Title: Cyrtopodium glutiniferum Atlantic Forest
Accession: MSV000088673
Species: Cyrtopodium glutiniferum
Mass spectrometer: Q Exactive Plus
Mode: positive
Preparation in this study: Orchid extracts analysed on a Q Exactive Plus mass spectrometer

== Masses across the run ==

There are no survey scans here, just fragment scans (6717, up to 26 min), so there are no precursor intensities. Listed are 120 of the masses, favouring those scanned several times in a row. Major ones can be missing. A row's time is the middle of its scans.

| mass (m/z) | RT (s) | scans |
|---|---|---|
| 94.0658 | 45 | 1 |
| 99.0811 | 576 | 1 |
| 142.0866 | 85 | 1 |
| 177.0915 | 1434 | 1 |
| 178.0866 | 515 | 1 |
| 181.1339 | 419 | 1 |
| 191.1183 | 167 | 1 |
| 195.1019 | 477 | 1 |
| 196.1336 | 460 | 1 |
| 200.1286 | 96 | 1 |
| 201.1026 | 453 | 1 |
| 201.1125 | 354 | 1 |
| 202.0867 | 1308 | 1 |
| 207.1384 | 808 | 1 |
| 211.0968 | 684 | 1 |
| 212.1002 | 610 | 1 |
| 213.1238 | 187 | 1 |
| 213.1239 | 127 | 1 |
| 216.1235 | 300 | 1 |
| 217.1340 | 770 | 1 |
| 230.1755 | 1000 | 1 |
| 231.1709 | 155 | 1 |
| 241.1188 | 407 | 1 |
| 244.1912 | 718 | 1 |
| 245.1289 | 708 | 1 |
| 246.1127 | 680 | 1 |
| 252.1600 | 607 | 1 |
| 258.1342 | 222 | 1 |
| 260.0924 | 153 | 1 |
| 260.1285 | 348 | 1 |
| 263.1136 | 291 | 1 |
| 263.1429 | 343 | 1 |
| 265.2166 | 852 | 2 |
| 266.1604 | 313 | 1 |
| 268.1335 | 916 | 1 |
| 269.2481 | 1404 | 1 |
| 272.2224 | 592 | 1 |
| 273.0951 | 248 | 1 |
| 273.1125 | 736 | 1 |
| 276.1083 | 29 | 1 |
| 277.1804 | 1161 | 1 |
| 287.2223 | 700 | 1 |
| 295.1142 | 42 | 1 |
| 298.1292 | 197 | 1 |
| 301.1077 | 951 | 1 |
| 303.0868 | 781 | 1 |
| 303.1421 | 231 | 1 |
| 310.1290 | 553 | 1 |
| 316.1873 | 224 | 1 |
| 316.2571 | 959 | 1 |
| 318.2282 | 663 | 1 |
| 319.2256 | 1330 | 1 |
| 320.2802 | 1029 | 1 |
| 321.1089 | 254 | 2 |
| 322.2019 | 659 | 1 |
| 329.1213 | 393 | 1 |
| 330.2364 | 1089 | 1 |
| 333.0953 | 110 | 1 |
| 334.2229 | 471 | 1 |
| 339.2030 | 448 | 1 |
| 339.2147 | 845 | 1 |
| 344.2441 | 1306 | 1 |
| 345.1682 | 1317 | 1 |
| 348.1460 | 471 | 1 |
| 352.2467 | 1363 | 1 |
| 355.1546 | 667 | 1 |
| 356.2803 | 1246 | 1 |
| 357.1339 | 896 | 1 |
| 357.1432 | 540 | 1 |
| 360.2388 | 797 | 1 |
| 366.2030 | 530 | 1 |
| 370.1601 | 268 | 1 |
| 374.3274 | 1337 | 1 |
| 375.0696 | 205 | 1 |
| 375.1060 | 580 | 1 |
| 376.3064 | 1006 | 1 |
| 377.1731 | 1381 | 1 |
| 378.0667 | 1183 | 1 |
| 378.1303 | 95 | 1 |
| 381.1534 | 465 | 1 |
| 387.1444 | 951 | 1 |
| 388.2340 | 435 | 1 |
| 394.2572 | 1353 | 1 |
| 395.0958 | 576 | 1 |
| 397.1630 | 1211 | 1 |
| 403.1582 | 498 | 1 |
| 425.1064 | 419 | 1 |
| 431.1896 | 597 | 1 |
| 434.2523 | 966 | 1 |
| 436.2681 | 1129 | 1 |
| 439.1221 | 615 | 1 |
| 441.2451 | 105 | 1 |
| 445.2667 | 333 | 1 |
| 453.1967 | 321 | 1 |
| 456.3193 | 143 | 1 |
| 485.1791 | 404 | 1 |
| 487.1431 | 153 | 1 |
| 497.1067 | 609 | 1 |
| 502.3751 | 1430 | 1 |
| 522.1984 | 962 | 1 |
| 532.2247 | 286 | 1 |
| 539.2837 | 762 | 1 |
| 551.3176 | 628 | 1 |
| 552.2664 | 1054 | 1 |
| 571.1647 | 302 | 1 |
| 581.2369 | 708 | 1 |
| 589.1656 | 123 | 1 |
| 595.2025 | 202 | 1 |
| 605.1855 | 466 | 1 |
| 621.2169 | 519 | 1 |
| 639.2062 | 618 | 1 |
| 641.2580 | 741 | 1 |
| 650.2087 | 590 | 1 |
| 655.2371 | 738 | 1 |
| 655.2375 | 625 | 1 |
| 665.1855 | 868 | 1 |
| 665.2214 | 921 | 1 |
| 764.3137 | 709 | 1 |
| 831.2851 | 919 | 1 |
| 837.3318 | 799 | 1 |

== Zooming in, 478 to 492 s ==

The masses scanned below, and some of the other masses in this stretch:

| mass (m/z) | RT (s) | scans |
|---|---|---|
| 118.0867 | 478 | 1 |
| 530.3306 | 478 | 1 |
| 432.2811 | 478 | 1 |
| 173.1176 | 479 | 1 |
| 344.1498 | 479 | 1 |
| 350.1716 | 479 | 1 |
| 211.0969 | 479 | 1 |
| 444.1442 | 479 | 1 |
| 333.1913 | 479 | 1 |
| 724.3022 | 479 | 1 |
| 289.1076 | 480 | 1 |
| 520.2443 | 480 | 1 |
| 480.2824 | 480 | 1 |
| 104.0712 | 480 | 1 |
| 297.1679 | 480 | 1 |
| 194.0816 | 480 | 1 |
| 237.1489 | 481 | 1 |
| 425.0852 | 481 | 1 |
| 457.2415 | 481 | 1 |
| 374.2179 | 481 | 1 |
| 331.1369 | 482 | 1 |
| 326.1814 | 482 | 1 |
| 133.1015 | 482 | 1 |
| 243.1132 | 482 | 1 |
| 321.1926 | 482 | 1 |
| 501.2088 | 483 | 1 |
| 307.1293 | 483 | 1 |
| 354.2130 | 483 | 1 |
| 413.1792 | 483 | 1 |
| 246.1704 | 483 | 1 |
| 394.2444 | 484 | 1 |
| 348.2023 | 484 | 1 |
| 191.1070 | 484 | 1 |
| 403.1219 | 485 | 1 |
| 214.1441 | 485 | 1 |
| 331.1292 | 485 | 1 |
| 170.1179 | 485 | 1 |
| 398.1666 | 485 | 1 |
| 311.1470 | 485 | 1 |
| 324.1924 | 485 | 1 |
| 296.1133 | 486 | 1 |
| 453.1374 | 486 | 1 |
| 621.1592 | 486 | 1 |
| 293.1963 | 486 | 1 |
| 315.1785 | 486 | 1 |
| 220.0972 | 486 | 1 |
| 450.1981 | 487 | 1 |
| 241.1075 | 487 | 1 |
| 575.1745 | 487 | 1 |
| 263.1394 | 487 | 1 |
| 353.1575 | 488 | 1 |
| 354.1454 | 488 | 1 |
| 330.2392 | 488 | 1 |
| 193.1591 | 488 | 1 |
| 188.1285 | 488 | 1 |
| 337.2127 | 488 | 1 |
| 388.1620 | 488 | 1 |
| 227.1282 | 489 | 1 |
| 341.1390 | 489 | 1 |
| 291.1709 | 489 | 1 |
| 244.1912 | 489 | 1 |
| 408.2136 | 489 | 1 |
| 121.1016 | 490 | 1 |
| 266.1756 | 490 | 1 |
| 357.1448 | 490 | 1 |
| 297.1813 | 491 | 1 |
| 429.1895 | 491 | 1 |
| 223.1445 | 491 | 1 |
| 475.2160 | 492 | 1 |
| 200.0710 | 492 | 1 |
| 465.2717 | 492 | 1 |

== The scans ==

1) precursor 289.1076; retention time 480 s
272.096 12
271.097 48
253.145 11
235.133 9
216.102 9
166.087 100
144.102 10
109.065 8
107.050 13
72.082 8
Likely formula C16H16O5 ([M+H]+, ion C16H17O5+). Much of the strong signal is not assigned to this ion.

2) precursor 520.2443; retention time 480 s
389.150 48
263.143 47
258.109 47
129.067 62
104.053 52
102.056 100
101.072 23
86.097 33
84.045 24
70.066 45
Fragments with one fitting formula: 129.067 C5H9N2O2+, 102.056 C4H8NO2+, 101.072 C4H9N2O+, 86.097 C5H12N+, 84.045 C4H6NO+, 70.066 C4H8N+. Possible markers: 86.097 (leucine or isoleucine immonium), 84.045 (glutamate or glutamine fragment), 70.066 (proline immonium).

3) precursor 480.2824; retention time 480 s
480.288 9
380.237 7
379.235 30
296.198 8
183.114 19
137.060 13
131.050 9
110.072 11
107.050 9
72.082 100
Fragments with one fitting formula: 110.072 C5H8N3+, 107.050 C7H7O+, 72.082 C4H10N+. Ranked ion formulas (unconfirmed): C23H38N5O6+ 0.19.

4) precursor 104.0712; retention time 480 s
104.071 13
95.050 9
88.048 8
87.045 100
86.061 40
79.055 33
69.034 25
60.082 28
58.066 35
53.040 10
Likely formula C4H9NO2 ([M+H]+, ion C4H10NO2+).
Chance of each structure for C4H9NO2 [M+H]+: 0.13 gamma-Aminobutyric acid, NCCCC(=O)O; 0.87 something else
Assigned peaks: m/z 104.071 C4H10NO2+ (precursor); m/z 87.045 C4H7O2+ loss of NH3; m/z 86.061 C4H8NO+ loss of H2O; m/z 69.034 C4H5O+ loss of H2O + NH3; m/z 60.082 C3H10N+ loss of CO2; m/z 58.066 C3H8N+ loss of CH2O2

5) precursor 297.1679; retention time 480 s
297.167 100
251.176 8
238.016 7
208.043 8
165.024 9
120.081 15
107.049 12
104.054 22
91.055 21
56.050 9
Fragments with one fitting formula: 120.081 C8H10N+, 107.049 C7H7O+, 91.055 C7H7+, 56.050 C3H6N+. Possible markers: 120.081 (phenylalanine immonium), 91.055 (benzyl or tropylium).

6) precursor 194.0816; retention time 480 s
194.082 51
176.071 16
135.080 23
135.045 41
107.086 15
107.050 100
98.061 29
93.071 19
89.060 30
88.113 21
Ion formula C10H12NO3+; adduct and structure open.
Assigned peaks: m/z 194.082 C10H12NO3+ (precursor); m/z 176.071 C10H10NO2+ loss of H2O; m/z 135.080 C9H11O+ loss of CHNO2; m/z 135.045 C8H7O2+ loss of C2H5NO; m/z 107.086 C8H11+ loss of C2HNO3; m/z 107.050 C7H7O+ loss of C3H5NO2; m/z 98.061 C5H8NO+ loss of C5H4O2; m/z 93.071 C7H9+; m/z 89.060 C4H9O2+

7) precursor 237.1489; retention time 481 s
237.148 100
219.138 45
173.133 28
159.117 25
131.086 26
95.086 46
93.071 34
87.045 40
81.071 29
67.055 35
Mass differences fit H2O to 219.138, CH2O2 + H2O to 173.133. Fragments with one fitting formula: 173.133 C13H17+, 159.117 C12H15+, 131.086 C10H11+, 95.086 C7H11+, 93.071 C7H9+, 87.045 C4H7O2+, 81.071 C6H9+, 67.055 C5H7+.

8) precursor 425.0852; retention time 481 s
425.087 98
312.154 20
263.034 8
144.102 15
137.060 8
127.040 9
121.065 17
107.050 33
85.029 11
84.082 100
Fragments with one fitting formula: 127.040 C6H7O3+, 121.065 C8H9O+, 107.050 C7H7O+, 85.029 C4H5O2+, 84.082 C5H10N+. Possible markers: 84.082 (lysine or pipecolate immonium).

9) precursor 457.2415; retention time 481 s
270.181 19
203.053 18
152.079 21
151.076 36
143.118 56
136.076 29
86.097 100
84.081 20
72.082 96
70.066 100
Tentative composition C19H33N6O7+. The call may need more than this one scan.
Assigned peaks: m/z 270.181 C11H22N6O2+•; m/z 151.076 C9H11O2+; m/z 143.118 C7H15N2O+; m/z 136.076 C8H10NO+; m/z 86.097 C5H12N+; m/z 84.081 C5H10N+; m/z 72.082 C4H10N+; m/z 70.066 C4H8N+

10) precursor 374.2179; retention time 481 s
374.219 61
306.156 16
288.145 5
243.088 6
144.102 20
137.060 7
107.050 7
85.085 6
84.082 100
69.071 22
Tentative composition C18H32NO7+.
Assigned peaks: m/z 374.219 C18H32NO7+ (precursor); m/z 306.156 C13H24NO7+ loss of C5H8; m/z 288.145 C13H22NO6+ loss of C5H10O; m/z 243.088 C11H15O6+; m/z 144.102 C7H14NO2+; m/z 137.060 C8H9O2+; m/z 107.050 C7H7O+; m/z 84.082 C5H10N+; m/z 69.071 C5H9+

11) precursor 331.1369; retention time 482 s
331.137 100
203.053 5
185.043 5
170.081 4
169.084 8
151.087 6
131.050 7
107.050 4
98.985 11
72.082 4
Likely formula C13H24O8 ([M+Na]+, ion C13H24NaO8+).
Assigned peaks: m/z 331.137 C13H24NaO8+ (precursor); m/z 203.053 C6H12NaO6+; m/z 185.043 C6H10NaO5+; m/z 169.084 C7H14NaO3+; m/z 131.050 C9H7O+; m/z 107.050 C7H7O+

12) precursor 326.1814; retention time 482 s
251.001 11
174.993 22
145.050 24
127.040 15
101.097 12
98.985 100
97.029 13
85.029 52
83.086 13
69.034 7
Elutes with scan 11, and together they fit one molecule, C13H24O8, as [M+Na]+ there and [M+NH4]+ here. That would make the ion C13H28NO8+.

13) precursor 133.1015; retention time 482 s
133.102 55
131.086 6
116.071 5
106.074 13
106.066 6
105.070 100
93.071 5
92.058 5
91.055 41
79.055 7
Ion formula C10H13+; adduct and structure open.
Assigned peaks: m/z 133.102 C10H13+ (precursor); m/z 105.070 C8H9+ loss of C2H4; m/z 93.071 C7H9+ loss of C3H4; m/z 91.055 C7H7+ loss of C3H6; m/z 79.055 C6H7+ loss of C4H6

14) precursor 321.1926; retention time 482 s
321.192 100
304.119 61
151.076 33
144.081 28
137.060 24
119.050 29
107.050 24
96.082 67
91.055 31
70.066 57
Fragments with one fitting formula: 107.050 C7H7O+, 96.082 C6H10N+, 91.055 C7H7+. Possible markers: 91.055 (benzyl or tropylium).

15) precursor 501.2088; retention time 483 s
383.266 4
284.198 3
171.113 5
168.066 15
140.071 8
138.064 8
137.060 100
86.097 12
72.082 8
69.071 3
Fragments with one fitting formula: 168.066 C8H10NO3+, 140.071 C7H10NO2+, 86.097 C5H12N+, 72.082 C4H10N+.

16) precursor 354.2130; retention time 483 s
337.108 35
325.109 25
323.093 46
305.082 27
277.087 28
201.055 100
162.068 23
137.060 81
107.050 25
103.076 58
Tentative composition C15H32NO8+. Another ion of the same compound would help confirm this.
Assigned peaks: m/z 162.068 C10H10O2+•; m/z 137.060 C8H9O2+; m/z 107.050 C7H7O+; m/z 103.076 C5H11O2+

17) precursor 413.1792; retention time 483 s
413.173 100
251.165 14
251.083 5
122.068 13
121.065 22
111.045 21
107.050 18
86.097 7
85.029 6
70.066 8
Fragments with one fitting formula: 121.065 C8H9O+, 111.045 C6H7O2+, 107.050 C7H7O+, 86.097 C5H12N+, 85.029 C4H5O2+, 70.066 C4H8N+. Possible markers: 86.097 (leucine or isoleucine immonium), 70.066 (proline immonium).

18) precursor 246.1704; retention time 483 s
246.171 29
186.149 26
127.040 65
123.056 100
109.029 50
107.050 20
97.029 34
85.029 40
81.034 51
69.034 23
Tentative composition C12H24NO4+. The call may need more than this one scan.
Assigned peaks: m/z 246.171 C12H24NO4+ (precursor); m/z 186.149 C10H20NO2+ loss of C2H4O2; m/z 127.040 C6H7O3+; m/z 109.029 C6H5O2+; m/z 107.050 C7H7O+; m/z 97.029 C5H5O2+; m/z 85.029 C4H5O2+; m/z 81.034 C5H5O+; m/z 69.034 C4H5O+

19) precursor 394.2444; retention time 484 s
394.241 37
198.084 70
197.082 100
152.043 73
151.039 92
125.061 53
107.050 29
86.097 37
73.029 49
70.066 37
Ion formula C18H36NO8+; adduct and structure open. A better scan would help confirm this.
Assigned peaks: m/z 394.241 C18H36NO8+ (precursor); m/z 197.082 C10H13O4+; m/z 151.039 C8H7O3+; m/z 125.061 C7H9O2+; m/z 107.050 C7H7O+; m/z 73.029 C3H5O2+

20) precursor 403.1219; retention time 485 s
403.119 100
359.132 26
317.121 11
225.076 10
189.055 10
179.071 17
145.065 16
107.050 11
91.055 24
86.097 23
Fragments with one fitting formula: 145.065 C10H9O+, 107.050 C7H7O+, 91.055 C7H7+, 86.097 C5H12N+. Possible markers: 91.055 (benzyl or tropylium), 86.097 (leucine or isoleucine immonium).

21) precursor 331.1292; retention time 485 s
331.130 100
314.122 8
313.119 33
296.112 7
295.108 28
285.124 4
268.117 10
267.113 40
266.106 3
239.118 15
Tentative composition C17H19N2O5+. A better scan would help confirm this.
Assigned peaks: m/z 331.130 C17H19N2O5+ (precursor); m/z 295.108 C17H15N2O3+ loss of 2 H2O; m/z 285.124 C16H17N2O3+ loss of CH2O2; m/z 267.113 C16H15N2O2+ loss of CH2O2 + H2O; m/z 239.118 C15H15N2O+ loss of C2H4O4

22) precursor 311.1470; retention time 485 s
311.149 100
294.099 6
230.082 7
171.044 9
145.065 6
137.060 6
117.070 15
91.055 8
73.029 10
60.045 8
Tentative composition C14H24NaO6+. Another ion of the same compound would help confirm this.
Assigned peaks: m/z 311.149 C14H24NaO6+ (precursor); m/z 145.065 C10H9O+; m/z 137.060 C8H9O2+; m/z 117.070 C9H9+; m/z 91.055 C7H7+; m/z 73.029 C3H5O2+

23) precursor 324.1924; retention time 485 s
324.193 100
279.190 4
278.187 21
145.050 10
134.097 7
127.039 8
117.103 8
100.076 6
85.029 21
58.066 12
Mass differences fit CH2O2 to 278.187. Fragments with one fitting formula: 134.097 C9H12N+, 127.039 C6H7O3+, 117.103 C5H13N2O+, 100.076 C5H10NO+, 85.029 C4H5O2+.

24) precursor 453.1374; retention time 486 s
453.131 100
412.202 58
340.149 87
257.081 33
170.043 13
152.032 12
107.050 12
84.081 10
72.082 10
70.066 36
Fragments with one fitting formula: 107.050 C7H7O+, 84.081 C5H10N+, 72.082 C4H10N+, 70.066 C4H8N+. Possible markers: 70.066 (proline immonium).

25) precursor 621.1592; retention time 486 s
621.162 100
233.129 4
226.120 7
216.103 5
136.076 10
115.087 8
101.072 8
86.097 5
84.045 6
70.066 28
Fragments with one fitting formula: 136.076 C8H10NO+, 115.087 C5H11N2O+, 101.072 C4H9N2O+, 86.097 C5H12N+, 84.045 C4H6NO+, 70.066 C4H8N+. Possible markers: 136.076 (tyrosine immonium), 86.097 (leucine or isoleucine immonium), 84.045 (glutamate or glutamine fragment).

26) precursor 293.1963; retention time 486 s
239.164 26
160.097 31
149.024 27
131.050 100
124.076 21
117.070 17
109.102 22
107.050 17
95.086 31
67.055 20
Fragments with one fitting formula: 124.076 C7H10NO+, 67.055 C5H7+.

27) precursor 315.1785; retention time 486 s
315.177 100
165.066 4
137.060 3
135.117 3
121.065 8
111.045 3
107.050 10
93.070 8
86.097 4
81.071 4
Fragments with one fitting formula: 165.066 C8H9N2O2+, 135.117 C10H15+, 121.065 C8H9O+, 111.045 C6H7O2+, 107.050 C7H7O+, 93.070 C7H9+, 86.097 C5H12N+, 81.071 C6H9+. Possible markers: 86.097 (leucine or isoleucine immonium). Ranked ion formulas (unconfirmed): C12H23N6O4+ 0.15.

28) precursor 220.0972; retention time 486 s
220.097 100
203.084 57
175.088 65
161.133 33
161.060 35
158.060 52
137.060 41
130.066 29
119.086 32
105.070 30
Tentative composition C12H14NO3+. The call may need more than this one scan.
Assigned peaks: m/z 220.097 C12H14NO3+ (precursor); m/z 161.060 C10H9O2+ loss of C2H5NO; m/z 158.060 C10H8NO+ loss of C2H6O2; m/z 137.060 C8H9O2+ loss of C4H5NO; m/z 130.066 C9H8N+ loss of C3H6O3; m/z 119.086 C9H11+; m/z 105.070 C8H9+

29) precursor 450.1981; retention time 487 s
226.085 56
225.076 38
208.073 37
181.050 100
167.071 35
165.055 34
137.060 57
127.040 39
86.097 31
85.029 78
Fragments with one fitting formula: 127.040 C6H7O3+, 86.097 C5H12N+, 85.029 C4H5O2+. Possible markers: 86.097 (leucine or isoleucine immonium).

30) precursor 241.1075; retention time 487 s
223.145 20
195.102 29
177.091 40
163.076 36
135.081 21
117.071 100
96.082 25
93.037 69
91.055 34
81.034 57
Mass differences fit CH2O2 to 195.102, CH2O2 + H2O to 177.091. Fragments with one fitting formula: 135.081 C9H11O+, 117.071 C9H9+, 96.082 C6H10N+, 91.055 C7H7+, 81.034 C5H5O+. Possible markers: 91.055 (benzyl or tropylium).

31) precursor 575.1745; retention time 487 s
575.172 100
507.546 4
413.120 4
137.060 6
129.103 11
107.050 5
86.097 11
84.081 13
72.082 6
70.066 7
Fragments with one fitting formula: 129.103 C6H13N2O+, 107.050 C7H7O+, 86.097 C5H12N+, 84.081 C5H10N+, 72.082 C4H10N+, 70.066 C4H8N+. Possible markers: 86.097 (leucine or isoleucine immonium), 84.081 (lysine or pipecolate immonium), 70.066 (proline immonium).

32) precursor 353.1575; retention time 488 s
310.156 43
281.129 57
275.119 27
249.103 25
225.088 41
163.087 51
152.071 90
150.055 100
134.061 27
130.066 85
Ion formula C16H26NaO7+; adduct and structure open. Another ion of the same compound would help confirm this. Much of the strong signal is not assigned to this ion.

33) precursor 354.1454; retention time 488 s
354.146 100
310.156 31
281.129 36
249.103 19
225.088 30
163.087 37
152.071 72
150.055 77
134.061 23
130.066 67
Likely formula C19H19N3O4 ([M+H]+, ion C19H20N3O4+).
Chance of each structure for C19H19N3O4 [M+H]+: 0.46 Cc1ncc(CO)c(C2NC(C(=O)O)Cc3c2[nH]c2ccccc32)c1O; 0.09 Cc1ncc(CO)c(C=NC(Cc2c[nH]c3ccccc23)C(=O)O)c1O; 0.03 O=C(O)C1=CC(=CC=NC(Cc2c[nH]c3ccccc23)C(=O)O)CCN1; 0.42 something else
Assigned peaks: m/z 354.146 C19H20N3O4+ (precursor); m/z 310.156 C18H20N3O2+ loss of CO2; m/z 281.129 C17H17N2O2+ loss of C2H3NO2; m/z 249.103 C16H13N2O+; m/z 225.088 C10H13N2O4+; m/z 163.087 C9H11N2O+; m/z 152.071 C8H10NO2+; m/z 150.055 C8H8NO2+; m/z 134.061 C8H8NO+; m/z 130.066 C9H8N+

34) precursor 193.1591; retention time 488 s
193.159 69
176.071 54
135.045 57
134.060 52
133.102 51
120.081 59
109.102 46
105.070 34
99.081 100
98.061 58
Fragments with one fitting formula: 133.102 C10H13+, 120.081 C8H10N+, 109.102 C8H13+, 105.070 C8H9+, 99.081 C6H11O+. Possible markers: 120.081 (phenylalanine immonium).

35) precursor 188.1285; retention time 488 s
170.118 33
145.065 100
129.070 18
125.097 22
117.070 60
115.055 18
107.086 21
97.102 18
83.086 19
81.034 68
Ion formula C9H18NO3+; adduct and structure open.
Assigned peaks: m/z 170.118 C9H16NO2+ loss of H2O; m/z 125.097 C8H13O+ loss of CH5NO2; m/z 117.070 C9H9+; m/z 107.086 C8H11+; m/z 97.102 C7H13+ loss of C2H5NO3; m/z 83.086 C6H11+; m/z 81.034 C5H5O+

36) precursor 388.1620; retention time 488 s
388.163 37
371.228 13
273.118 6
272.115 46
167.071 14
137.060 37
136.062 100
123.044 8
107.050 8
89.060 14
Fragments with one fitting formula: 136.062 C5H6N5+, 123.044 C7H7O2+, 107.050 C7H7O+, 89.060 C4H9O2+. Possible markers: 136.062 (protonated adenine).

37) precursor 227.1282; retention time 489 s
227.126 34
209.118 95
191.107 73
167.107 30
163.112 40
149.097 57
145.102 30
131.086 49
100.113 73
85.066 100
Likely 12-hydroxyjasmonic acid, O=C(O)CC1CCC(=O)C1CC=CCCO (C12H18O4, [M+H]+). Likely class: Fatty Acyls.
Chance of each structure for C12H18O4 [M+H]+: 0.86 12-hydroxyjasmonic acid, O=C(O)CC1CCC(=O)C1CC=CCCO; 0.03 5-[2-(5-acetyloxolan-2-yl)ethyl]oxolan-2-one, CC(=O)C1CCC(CCC2CCC(=O)O2)O1; 0.11 something else
Assigned peaks: m/z 209.118 C12H17O3+ loss of H2O; m/z 191.107 C12H15O2+ loss of 2 H2O; m/z 167.107 C10H15O2+ from *C1CCC(=O)C1CC=CCCO; m/z 163.112 C11H15O+ loss of CH2O2 + H2O; m/z 149.097 C10H13O+ loss of C2H6O3; m/z 145.102 C11H13+; m/z 131.086 C10H11+; m/z 85.066 C5H9O+ from *CC=CCCO

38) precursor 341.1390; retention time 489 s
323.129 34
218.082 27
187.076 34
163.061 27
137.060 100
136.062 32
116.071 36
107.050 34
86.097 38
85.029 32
Mass differences fit H2O to 323.129. Fragments with one fitting formula: 163.061 C6H11O5+, 136.062 C5H6N5+, 116.071 C5H10NO2+, 107.050 C7H7O+, 86.097 C5H12N+, 85.029 C4H5O2+. Possible markers: 163.061 (hexose oxonium), 136.062 (protonated adenine), 86.097 (leucine or isoleucine immonium).

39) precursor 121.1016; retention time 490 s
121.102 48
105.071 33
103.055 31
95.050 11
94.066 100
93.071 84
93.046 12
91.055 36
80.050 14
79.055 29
Ion formula C9H13+; adduct and structure open.
Assigned peaks: m/z 121.102 C9H13+ (precursor); m/z 105.071 C8H9+ loss of CH4; m/z 93.071 C7H9+ loss of C2H4; m/z 91.055 C7H7+ loss of C2H6; m/z 79.055 C6H7+ loss of C3H6

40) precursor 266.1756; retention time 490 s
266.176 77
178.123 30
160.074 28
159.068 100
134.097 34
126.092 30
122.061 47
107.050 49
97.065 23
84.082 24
Tentative composition C15H24NO3+.
Assigned peaks: m/z 266.176 C15H24NO3+ (precursor); m/z 178.123 C11H16NO+ loss of C4H8O2; m/z 107.050 C7H7O+; m/z 97.065 C6H9O+

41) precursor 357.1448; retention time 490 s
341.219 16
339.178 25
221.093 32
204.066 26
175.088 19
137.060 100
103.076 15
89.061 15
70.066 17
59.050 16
[M+H]+ of C19H20N2O5; best candidate, uncertain: COc1cc(CNC(Cc2c[nH]c3ccc(O)cc23)C(=O)O)ccc1O.
Chance of each structure for C19H20N2O5 [M+H]+: 0.65 COc1cc(CNC(Cc2c[nH]c3ccc(O)cc23)C(=O)O)ccc1O; 0.35 something else
Assigned peaks: m/z 221.093 C11H13N2O3+; m/z 204.066 C11H10NO3+; m/z 175.088 C10H11N2O+; m/z 137.060 C8H9O2+; m/z 103.076 C5H11O2+; m/z 70.066 C4H8N+; m/z 59.050 C3H7O+

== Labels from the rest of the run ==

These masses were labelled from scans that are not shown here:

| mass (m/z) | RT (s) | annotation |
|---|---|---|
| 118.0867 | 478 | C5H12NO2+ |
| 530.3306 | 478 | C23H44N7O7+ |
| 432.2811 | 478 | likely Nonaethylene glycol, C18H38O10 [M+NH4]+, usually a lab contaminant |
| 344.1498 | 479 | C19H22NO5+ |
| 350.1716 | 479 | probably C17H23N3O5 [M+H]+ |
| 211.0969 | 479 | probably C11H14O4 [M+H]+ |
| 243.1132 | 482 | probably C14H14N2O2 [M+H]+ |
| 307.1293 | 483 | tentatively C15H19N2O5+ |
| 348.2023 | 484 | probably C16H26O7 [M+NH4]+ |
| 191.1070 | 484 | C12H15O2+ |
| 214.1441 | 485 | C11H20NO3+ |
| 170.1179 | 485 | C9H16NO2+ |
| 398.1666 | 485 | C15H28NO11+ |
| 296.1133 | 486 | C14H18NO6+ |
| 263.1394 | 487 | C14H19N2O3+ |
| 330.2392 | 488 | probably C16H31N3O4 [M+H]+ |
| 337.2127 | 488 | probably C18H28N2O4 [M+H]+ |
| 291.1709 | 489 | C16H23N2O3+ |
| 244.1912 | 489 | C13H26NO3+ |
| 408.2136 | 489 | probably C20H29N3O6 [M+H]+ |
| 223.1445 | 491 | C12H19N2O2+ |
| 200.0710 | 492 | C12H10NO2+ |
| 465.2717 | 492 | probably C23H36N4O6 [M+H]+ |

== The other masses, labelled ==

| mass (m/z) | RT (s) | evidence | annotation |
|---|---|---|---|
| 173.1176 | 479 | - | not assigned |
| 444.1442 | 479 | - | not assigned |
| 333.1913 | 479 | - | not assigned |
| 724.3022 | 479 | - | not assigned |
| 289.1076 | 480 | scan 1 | probably C16H16O5 [M+H]+ (the spectrum may be mixed) |
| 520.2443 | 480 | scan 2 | not assigned |
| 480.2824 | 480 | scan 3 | not assigned |
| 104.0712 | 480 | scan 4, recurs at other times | probably C4H9NO2 [M+H]+ (perhaps background, or a peak's tail) |
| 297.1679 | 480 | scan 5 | not assigned |
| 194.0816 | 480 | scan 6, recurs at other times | C10H12NO3+ (perhaps background, or a peak's tail) |
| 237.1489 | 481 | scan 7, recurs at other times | not assigned (perhaps background, or a peak's tail) |
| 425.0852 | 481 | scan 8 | not assigned |
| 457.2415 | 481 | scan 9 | tentatively C19H33N6O7+ |
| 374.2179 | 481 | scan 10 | tentatively C18H32NO7+ |
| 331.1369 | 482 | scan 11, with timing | probably [M+Na]+ of the molecule that gives 326.1814 (C13H24O8) |
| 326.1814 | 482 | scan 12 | probably C13H24O8 [M+NH4]+ (the spectrum may be mixed) |
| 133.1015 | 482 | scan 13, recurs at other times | C10H13+ (perhaps background, or a peak's tail) |
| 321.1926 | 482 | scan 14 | not assigned |
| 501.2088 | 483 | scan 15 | not assigned |
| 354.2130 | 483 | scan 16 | tentatively C15H32NO8+ |
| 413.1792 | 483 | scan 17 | not assigned |
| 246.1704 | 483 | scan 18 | tentatively C12H24NO4+ |
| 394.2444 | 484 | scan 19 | probably C18H36NO8+ |
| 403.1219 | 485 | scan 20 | not assigned |
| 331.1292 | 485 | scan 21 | tentatively C17H19N2O5+ |
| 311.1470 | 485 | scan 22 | tentatively C14H24NaO6+ |
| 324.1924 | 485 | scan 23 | not assigned |
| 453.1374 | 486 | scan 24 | not assigned |
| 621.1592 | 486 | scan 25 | not assigned |
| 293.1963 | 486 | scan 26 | not assigned |
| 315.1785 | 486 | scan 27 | not assigned |
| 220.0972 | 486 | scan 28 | tentatively C12H14NO3+ |
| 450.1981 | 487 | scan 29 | not assigned |
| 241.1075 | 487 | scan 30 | not assigned |
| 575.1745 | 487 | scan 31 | not assigned |
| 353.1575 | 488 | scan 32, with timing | probably [M+Na]+ of the molecule that gives 348.2023 (C16H26O7) |
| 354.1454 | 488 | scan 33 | probably C19H19N3O4 [M+H]+ |
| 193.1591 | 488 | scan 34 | not assigned |
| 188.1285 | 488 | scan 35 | C9H18NO3+ |
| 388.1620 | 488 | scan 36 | not assigned |
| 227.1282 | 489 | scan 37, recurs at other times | likely 12-hydroxyjasmonic acid, C12H18O4 [M+H]+ (perhaps background, or a peak's tail) |
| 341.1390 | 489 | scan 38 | not assigned |
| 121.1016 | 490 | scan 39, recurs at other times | C9H13+ (perhaps background, or a peak's tail) |
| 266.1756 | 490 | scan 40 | tentatively C15H24NO3+ |
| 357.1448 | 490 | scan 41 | tentatively COc1cc(CNC(Cc2c[nH]c3ccc(O)cc23)C(=O)O)ccc1O, C19H20N2O5 [M+H]+ |
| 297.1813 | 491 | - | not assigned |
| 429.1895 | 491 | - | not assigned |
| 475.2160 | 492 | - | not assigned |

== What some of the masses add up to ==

- At 482 s, 2 masses probably come from one molecule, C13H24O8: 326.1814 [M+NH4]+ and 331.1369 [M+Na]+.
- At 484 s, 2 masses probably come from one molecule, C16H26O7: 348.2023 [M+NH4]+ and 353.1575 [M+Na]+.